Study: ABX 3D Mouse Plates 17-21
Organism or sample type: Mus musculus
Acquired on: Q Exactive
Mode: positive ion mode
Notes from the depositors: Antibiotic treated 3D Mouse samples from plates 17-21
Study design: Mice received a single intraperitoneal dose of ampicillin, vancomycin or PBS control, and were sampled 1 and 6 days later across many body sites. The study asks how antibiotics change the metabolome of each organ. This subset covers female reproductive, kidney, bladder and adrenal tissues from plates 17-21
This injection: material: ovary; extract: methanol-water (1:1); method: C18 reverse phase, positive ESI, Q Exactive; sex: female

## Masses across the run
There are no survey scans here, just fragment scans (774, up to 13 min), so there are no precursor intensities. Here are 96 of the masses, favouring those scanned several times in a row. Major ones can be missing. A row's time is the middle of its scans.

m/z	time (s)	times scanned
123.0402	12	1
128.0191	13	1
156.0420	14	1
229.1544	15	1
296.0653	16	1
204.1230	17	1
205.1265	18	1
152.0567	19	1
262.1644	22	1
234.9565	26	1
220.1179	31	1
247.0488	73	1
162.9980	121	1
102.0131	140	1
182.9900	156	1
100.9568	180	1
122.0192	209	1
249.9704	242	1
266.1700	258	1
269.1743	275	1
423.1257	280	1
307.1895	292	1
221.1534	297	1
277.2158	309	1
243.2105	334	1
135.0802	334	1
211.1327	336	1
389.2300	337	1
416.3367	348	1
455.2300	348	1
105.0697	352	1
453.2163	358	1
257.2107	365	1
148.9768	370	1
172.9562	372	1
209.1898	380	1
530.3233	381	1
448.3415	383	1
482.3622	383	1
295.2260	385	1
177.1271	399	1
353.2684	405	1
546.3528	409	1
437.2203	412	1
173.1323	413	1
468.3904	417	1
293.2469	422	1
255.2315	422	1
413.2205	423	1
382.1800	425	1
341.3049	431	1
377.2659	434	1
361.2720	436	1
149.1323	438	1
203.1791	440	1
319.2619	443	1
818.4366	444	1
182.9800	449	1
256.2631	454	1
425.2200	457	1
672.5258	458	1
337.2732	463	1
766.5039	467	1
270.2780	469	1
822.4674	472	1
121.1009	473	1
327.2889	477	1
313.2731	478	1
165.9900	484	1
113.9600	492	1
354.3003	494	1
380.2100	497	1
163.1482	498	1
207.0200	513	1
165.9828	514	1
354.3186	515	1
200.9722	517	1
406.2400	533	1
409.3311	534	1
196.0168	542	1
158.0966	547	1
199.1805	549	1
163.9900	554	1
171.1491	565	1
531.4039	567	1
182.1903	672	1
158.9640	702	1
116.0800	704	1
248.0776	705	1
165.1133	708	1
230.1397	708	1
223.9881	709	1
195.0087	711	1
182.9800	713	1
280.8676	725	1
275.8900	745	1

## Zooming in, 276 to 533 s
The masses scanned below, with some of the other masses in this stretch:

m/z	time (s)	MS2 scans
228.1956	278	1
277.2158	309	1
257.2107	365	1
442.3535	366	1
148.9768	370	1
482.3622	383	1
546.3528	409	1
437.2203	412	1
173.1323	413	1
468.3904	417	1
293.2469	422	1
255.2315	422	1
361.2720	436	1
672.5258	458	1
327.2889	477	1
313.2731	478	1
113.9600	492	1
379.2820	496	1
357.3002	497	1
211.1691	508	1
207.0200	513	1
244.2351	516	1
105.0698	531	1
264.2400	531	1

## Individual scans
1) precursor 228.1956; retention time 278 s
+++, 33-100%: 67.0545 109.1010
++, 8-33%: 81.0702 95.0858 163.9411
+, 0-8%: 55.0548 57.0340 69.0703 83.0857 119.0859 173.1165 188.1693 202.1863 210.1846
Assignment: Ion formula C13H26NO2+; adduct and structure open. Confidence 0.98. Class: Fatty Acyls. A better scan would help confirm this.
Peak formulas, by exact mass:
- 55.0548 C4H7+
- 57.0340 C3H5O+
- 67.0545 C5H7+
- 69.0703 C5H9+
- 81.0702 C6H9+
- 83.0857 C6H11+
- 95.0858 C7H11+
- 109.1010 C8H13+
- 119.0859 C9H11+
- 210.1846 C13H24NO+ loss of H2O

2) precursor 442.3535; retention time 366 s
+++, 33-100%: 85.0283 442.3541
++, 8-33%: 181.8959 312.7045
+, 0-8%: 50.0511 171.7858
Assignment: Ion formula C25H48NO5+; adduct and structure open. Confidence 0.94. Class: Fatty Acyls. A better scan would help confirm this.
Peak formulas, by exact mass:
- 85.0283 C4H5O2+
- 442.3541 C25H48NO5+ precursor

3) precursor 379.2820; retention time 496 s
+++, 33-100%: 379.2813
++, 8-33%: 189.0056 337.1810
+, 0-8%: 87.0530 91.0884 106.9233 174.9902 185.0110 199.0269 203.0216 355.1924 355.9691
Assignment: Ion formula C21H40NaO4+; adduct and structure open. This ion alone may not settle the call.

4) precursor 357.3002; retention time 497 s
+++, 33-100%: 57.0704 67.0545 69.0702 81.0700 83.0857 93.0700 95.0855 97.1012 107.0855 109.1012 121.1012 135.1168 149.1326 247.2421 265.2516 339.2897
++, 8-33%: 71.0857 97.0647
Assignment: A weak lead: MG 18:1, C21H40O4, [M+H]+. Confidence 0.51.
Peak formulas, by exact mass:
- 57.0704 C4H9+
- 67.0545 C5H7+
- 69.0702 C5H9+
- 71.0857 C5H11+
- 81.0700 C6H9+
- 83.0857 C6H11+
- 93.0700 C7H9+
- 95.0855 C7H11+
- 97.0647 C6H9O+
- 97.1012 C7H13+
- 107.0855 C8H11+
- 109.1012 C8H13+
- 121.1012 C9H13+
- 135.1168 C10H15+
- 149.1326 C11H17+
- 247.2421 C18H31+
- 265.2516 C18H33O+ loss of C3H8O3
- 339.2897 C21H39O3+ loss of H2O

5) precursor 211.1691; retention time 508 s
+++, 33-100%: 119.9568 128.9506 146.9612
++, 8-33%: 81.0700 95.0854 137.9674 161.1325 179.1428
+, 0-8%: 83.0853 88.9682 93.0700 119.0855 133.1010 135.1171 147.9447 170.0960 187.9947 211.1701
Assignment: Likely inorganic or metal-containing ion. Confidence 0.80.

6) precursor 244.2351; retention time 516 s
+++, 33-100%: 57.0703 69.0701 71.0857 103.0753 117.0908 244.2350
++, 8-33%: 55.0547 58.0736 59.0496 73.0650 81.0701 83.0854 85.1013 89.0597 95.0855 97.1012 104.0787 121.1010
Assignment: Best ion formula, uncertain: C15H31O2+. The selected precursor is its M+1 isotope peak. Confidence 0.69.

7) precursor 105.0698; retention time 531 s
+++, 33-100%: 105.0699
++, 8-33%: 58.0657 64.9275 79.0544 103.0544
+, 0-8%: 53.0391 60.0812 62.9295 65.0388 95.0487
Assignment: Ion formula C8H9+; adduct and structure open.

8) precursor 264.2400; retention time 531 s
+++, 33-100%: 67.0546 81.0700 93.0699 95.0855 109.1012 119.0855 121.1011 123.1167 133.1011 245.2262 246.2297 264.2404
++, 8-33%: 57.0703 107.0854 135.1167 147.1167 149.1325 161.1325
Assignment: A weak lead: FA 18:2, C18H32O2, [M+H-H2O]+. The selected precursor is its M+1 isotope peak. Confidence 0.52.

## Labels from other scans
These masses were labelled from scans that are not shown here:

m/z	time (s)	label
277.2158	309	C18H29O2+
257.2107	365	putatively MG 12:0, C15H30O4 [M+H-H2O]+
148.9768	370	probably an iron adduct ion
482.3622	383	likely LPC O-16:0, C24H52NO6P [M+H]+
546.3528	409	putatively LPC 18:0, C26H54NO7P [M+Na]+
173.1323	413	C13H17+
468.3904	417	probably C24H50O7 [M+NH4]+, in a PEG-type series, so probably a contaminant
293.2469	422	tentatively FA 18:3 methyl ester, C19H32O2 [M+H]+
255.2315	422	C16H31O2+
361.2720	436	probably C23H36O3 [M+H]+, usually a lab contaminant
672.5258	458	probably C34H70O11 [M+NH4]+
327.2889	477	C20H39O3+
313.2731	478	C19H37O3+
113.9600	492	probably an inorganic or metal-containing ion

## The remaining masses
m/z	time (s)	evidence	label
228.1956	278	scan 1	probably C13H26NO2+
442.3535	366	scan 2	probably C25H48NO5+
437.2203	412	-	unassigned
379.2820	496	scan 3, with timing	probably [M+Na]+ of the molecule that gives 357.3002 (tentatively MG 18:1)
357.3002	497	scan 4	tentatively MG 18:1, C21H40O4 [M+H]+
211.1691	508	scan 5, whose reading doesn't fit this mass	unassigned
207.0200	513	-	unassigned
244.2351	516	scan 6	perhaps an isotope peak of C15H31O2+
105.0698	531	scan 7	probably C8H9+
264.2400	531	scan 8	perhaps an isotope peak of C18H31O+

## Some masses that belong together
- At 497 s, 2 masses probably come from one molecule, tentatively MG 18:1 (C21H40O4): 357.3002 [M+H]+ and 379.2820 [M+Na]+.